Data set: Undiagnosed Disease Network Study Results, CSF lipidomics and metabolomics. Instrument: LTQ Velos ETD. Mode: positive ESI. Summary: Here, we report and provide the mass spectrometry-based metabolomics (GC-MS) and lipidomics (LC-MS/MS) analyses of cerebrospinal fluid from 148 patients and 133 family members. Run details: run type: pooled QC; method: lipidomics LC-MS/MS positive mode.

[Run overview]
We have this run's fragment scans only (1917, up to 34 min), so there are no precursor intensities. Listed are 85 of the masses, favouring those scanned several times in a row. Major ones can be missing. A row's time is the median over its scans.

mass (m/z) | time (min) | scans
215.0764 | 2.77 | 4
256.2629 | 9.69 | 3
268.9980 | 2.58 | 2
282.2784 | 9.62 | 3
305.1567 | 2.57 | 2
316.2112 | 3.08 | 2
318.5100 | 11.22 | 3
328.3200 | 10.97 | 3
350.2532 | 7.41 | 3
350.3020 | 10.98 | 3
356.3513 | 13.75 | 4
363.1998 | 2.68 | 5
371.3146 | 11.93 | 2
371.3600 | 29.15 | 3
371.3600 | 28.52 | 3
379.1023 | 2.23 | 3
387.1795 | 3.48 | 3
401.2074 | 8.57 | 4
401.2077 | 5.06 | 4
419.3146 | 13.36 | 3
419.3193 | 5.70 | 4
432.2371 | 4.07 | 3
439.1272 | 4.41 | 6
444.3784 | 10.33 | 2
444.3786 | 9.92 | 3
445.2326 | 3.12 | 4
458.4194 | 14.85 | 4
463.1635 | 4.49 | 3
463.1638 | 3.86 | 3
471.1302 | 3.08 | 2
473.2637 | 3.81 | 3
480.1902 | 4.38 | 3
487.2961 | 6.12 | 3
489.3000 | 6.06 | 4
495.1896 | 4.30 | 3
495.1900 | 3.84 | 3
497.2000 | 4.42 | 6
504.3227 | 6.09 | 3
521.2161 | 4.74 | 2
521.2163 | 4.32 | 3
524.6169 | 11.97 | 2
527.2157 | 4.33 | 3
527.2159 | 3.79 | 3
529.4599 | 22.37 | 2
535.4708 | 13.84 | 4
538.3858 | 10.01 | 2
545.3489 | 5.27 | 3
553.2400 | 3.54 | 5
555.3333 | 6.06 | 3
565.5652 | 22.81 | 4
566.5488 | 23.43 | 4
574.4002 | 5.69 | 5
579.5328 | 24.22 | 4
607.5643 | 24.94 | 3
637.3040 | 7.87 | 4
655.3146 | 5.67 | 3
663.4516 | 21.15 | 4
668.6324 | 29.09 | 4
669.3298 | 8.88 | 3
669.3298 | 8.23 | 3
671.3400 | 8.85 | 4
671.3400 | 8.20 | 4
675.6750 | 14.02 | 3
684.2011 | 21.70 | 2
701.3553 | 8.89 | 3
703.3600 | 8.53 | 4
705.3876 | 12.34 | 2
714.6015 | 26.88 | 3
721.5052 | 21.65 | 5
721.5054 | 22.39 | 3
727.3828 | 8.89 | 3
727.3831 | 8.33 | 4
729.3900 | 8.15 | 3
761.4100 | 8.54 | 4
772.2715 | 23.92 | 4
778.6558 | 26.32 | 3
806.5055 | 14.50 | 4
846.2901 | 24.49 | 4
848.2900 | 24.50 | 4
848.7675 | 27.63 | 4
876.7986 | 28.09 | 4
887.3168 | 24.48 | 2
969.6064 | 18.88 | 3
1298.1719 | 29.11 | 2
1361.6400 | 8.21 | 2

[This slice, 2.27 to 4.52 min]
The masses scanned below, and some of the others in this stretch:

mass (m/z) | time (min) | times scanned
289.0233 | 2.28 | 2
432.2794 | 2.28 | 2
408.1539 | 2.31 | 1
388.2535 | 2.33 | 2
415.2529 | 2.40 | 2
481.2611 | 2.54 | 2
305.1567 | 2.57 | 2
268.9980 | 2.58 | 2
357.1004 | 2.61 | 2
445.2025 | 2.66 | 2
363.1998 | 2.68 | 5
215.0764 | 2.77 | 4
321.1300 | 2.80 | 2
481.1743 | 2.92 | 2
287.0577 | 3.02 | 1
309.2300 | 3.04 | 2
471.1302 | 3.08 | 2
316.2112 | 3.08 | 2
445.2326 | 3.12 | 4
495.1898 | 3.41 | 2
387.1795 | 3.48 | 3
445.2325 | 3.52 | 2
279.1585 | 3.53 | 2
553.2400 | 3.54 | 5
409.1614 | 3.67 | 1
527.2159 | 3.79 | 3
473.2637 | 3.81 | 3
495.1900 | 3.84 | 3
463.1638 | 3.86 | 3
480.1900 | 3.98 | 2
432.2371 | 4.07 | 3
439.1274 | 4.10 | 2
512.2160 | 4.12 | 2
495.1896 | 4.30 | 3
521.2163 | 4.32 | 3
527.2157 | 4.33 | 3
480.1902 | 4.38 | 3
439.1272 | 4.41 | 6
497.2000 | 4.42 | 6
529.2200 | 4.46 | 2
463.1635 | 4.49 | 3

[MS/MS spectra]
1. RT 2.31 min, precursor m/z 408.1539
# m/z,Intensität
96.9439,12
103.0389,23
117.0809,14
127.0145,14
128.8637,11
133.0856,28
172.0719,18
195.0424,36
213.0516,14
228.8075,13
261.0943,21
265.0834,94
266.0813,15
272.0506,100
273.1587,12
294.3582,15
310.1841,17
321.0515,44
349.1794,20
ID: Low-mass fragments fit 172.0719 C6H10N3O3+, 133.0856 C6H13O3+, 103.0389 C4H7O3+. No formula scored well. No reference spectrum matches.

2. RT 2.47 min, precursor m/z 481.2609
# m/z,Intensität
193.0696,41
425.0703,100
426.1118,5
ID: Composition C20H42NaO11+; not identified further. This ion alone may not settle the call.

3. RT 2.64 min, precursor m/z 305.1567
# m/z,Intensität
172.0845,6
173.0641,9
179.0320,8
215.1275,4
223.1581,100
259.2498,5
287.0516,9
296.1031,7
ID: Tentative composition C12H26NaO7+. This ion alone may not settle the call.

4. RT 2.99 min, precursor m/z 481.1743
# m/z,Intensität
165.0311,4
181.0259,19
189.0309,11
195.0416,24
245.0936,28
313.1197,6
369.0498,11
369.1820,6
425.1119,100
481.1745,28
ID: Losses from the precursor: C4H8 to 425.1119. Formula candidates: C20H35O9P2+ 0.31. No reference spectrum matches.

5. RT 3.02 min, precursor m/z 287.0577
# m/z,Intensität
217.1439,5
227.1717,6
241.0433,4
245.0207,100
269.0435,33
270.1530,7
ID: Tentative composition C15H12ClN2O2+. A better scan would help confirm this. Some main peaks are unassigned, so the spectrum may be mixed.

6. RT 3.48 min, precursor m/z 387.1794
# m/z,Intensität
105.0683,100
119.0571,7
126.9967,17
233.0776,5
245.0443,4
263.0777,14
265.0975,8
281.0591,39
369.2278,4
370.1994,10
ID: Tentative composition C22H27O6+. A better scan would help confirm this. Some main peaks are unassigned, so the spectrum may be mixed.

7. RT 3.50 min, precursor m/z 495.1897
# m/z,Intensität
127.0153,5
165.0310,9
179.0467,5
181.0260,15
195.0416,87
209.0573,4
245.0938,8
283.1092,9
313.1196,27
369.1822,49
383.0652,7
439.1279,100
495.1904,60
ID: Losses from the precursor: C4H8 to 439.1279. Formula candidates: C21H37O9P2+ 0.87. If right, neutral C21H36O9P2, [M+H]+. Under C21H37O9P2+: assigned product ions: 439.1279 C17H29O9P2+, 383.0652 C13H21O9P2+, 369.1822 C19H30O5P+, 313.1196 C15H22O5P+, 283.1092 C14H20O4P+, 245.0938 C11H18O4P+, 209.0573 C7H14O5P+, 195.0416 C6H12O5P+, 181.0260 C5H10O5P+, 179.0467 C6H12O4P+, 165.0310 C5H10O4P+, 127.0153 C2H8O4P+. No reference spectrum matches.

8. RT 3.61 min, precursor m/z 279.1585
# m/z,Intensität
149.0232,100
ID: Tentatively Dibutyl phthalate, CCCCOC(=O)c1ccccc1C(=O)OCCCC or a related isomer (C16H22O4, [M+H]+).
Assigned peaks: 149.0232 C8H5O3+

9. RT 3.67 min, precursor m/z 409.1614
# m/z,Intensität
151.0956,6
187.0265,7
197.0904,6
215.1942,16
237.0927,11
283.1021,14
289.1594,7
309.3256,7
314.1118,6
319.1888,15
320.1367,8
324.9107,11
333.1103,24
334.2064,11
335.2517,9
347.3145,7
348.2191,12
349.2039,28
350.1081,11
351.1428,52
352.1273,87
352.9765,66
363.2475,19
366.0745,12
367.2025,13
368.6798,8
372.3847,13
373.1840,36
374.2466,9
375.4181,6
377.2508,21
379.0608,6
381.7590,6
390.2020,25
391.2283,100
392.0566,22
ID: Tentative composition C22H26NaO6+. This ion alone may not settle the call.

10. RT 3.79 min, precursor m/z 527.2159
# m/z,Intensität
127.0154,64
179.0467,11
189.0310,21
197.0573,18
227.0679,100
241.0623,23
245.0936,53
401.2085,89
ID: Ion C22H41O10P2+, likely [M+H]+ of C22H40O10P2; structure open.
Structure candidates for C22H40O10P2 [M+H]+, most likely first: COP(=O)(OC)OCC(CO)(CO)COP(=O)(OC)Oc1ccc(C(C)(C)C)cc1C(C)(C)C (in silico): 0.14; none of these: 0.86
Assigned peaks: 401.2085 C20H34O6P+; 245.0936 C11H18O4P+; 241.0623 C11H14O4P+; 227.0679 C7H16O6P+; 197.0573 C6H14O5P+; 189.0310 C7H10O4P+; 179.0467 C6H12O4P+; 127.0154 C2H8O4P+

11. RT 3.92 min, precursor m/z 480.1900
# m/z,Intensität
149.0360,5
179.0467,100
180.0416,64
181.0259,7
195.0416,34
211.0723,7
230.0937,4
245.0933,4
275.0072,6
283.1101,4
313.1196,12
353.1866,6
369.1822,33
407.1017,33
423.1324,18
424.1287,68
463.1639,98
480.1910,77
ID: Losses from the precursor: NH3 to 463.1639, C4H8 to 424.1287. Formula candidates: C20H36NO8P2+ 0.30. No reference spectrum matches.

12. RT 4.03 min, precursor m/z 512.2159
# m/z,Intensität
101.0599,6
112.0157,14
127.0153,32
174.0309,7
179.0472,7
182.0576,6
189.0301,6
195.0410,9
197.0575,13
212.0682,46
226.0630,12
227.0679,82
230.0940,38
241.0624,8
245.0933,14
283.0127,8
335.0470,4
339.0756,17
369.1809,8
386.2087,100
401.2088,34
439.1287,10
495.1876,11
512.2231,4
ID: Formula candidates: C21H40NO9P2+ 0.85. Under C21H40NO9P2+: peaks explained: 439.1287 C17H29O9P2+, 401.2088 C20H34O6P+, 386.2087 C19H33NO5P+, 339.0756 C12H21O7P2+, 283.0127 C8H13O7P2+, 245.0933 C11H18O4P+, 241.0624 C11H14O4P+, 230.0940 C10H17NO3P+, 227.0679 C7H16O6P+, 226.0630 C10H13NO3P+, 212.0682 C6H15NO5P+, 197.0575 C6H14O5P+, 195.0410 C6H12O5P+, 189.0301 C7H10O4P+, 182.0576 C5H13NO4P+, 179.0472 C6H12O4P+, 174.0309 C6H9NO3P+, 127.0153 C2H8O4P+, 101.0599 C5H9O2+. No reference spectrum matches.

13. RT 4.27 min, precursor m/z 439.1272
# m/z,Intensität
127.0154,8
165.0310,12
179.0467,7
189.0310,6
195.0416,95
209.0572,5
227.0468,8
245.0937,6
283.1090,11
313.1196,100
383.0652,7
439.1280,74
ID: Formula candidates: C23H25ClNaO5+ 0.15. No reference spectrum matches.

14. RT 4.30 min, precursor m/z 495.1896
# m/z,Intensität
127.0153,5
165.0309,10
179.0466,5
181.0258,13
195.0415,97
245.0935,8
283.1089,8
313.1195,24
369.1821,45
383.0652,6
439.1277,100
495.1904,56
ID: Losses from the precursor: C4H8 to 439.1277. Formula candidates: C21H37O9P2+ 0.87. If right, neutral C21H36O9P2, [M+H]+. Under C21H37O9P2+: assigned product ions: 439.1277 C17H29O9P2+, 383.0652 C13H21O9P2+, 369.1821 C19H30O5P+, 313.1195 C15H22O5P+, 283.1089 C14H20O4P+, 245.0935 C11H18O4P+, 195.0415 C6H12O5P+, 181.0258 C5H10O5P+, 179.0466 C6H12O4P+, 165.0309 C5H10O4P+, 127.0153 C2H8O4P+. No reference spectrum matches.

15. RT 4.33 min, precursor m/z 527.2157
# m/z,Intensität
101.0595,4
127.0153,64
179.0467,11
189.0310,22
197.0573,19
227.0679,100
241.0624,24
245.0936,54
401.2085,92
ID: Ion C22H41O10P2+, likely [M+H]+ of C22H40O10P2; structure open.
Structure candidates for C22H40O10P2 [M+H]+, most likely first: COP(=O)(OC)OCC(CO)(CO)COP(=O)(OC)Oc1ccc(C(C)(C)C)cc1C(C)(C)C (in silico): 0.14; none of these: 0.86
Assigned peaks: 401.2085 C20H34O6P+; 245.0936 C11H18O4P+; 241.0624 C11H14O4P+; 227.0679 C7H16O6P+; 197.0573 C6H14O5P+; 189.0310 C7H10O4P+; 179.0467 C6H12O4P+; 127.0153 C2H8O4P+; 101.0595 C5H9O2+

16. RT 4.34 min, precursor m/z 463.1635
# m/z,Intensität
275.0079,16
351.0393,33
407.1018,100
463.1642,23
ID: Losses from the precursor: C4H8 to 407.1018. Formula candidates: C20H33O8P2+ 0.41. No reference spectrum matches.

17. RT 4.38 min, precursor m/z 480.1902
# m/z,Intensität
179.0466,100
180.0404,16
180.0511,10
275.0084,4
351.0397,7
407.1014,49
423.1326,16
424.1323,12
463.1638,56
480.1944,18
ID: Losses from the precursor: NH3 to 463.1638. No formula scored well. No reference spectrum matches.

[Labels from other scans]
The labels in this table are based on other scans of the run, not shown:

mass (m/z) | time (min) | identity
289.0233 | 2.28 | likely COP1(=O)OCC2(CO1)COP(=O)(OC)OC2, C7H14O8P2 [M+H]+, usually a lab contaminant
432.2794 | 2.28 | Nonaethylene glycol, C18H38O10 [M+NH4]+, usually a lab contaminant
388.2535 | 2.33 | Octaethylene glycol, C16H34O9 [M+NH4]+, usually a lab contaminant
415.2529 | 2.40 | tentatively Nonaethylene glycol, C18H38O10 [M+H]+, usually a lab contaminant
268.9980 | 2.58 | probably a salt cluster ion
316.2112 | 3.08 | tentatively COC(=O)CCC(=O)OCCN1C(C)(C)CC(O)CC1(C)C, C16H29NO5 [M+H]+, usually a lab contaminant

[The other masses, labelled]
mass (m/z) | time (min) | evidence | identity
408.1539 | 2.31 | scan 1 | not assigned
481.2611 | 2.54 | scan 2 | probably C20H42NaO11+
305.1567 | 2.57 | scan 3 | tentatively C12H26NaO7+
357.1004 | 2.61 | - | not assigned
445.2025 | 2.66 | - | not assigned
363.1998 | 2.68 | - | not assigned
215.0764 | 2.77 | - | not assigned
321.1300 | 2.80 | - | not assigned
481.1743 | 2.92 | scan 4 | not assigned
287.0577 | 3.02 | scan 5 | tentatively C15H12ClN2O2+ (the spectrum may be mixed)
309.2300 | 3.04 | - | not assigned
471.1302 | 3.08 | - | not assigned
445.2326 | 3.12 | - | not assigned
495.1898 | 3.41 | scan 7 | not assigned
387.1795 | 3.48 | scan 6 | tentatively C22H27O6+ (the spectrum may be mixed)
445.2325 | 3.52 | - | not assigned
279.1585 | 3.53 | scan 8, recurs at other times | tentatively Dibutyl phthalate or an isomer, C16H22O4 [M+H]+, usually a lab contaminant (perhaps background, or a peak's tail)
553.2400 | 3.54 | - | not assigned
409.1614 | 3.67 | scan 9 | tentatively C22H26NaO6+
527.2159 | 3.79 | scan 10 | probably C22H40O10P2 [M+H]+
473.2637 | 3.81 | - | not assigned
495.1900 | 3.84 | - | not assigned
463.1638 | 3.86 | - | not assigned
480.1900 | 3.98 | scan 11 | not assigned
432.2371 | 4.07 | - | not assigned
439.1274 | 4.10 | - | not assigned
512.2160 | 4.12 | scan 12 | not assigned
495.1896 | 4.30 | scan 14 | not assigned
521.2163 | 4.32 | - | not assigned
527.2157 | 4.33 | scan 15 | probably C22H40O10P2 [M+H]+
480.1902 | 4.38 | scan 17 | not assigned
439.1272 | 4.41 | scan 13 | not assigned
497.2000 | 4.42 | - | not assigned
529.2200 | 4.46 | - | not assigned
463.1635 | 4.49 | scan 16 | not assigned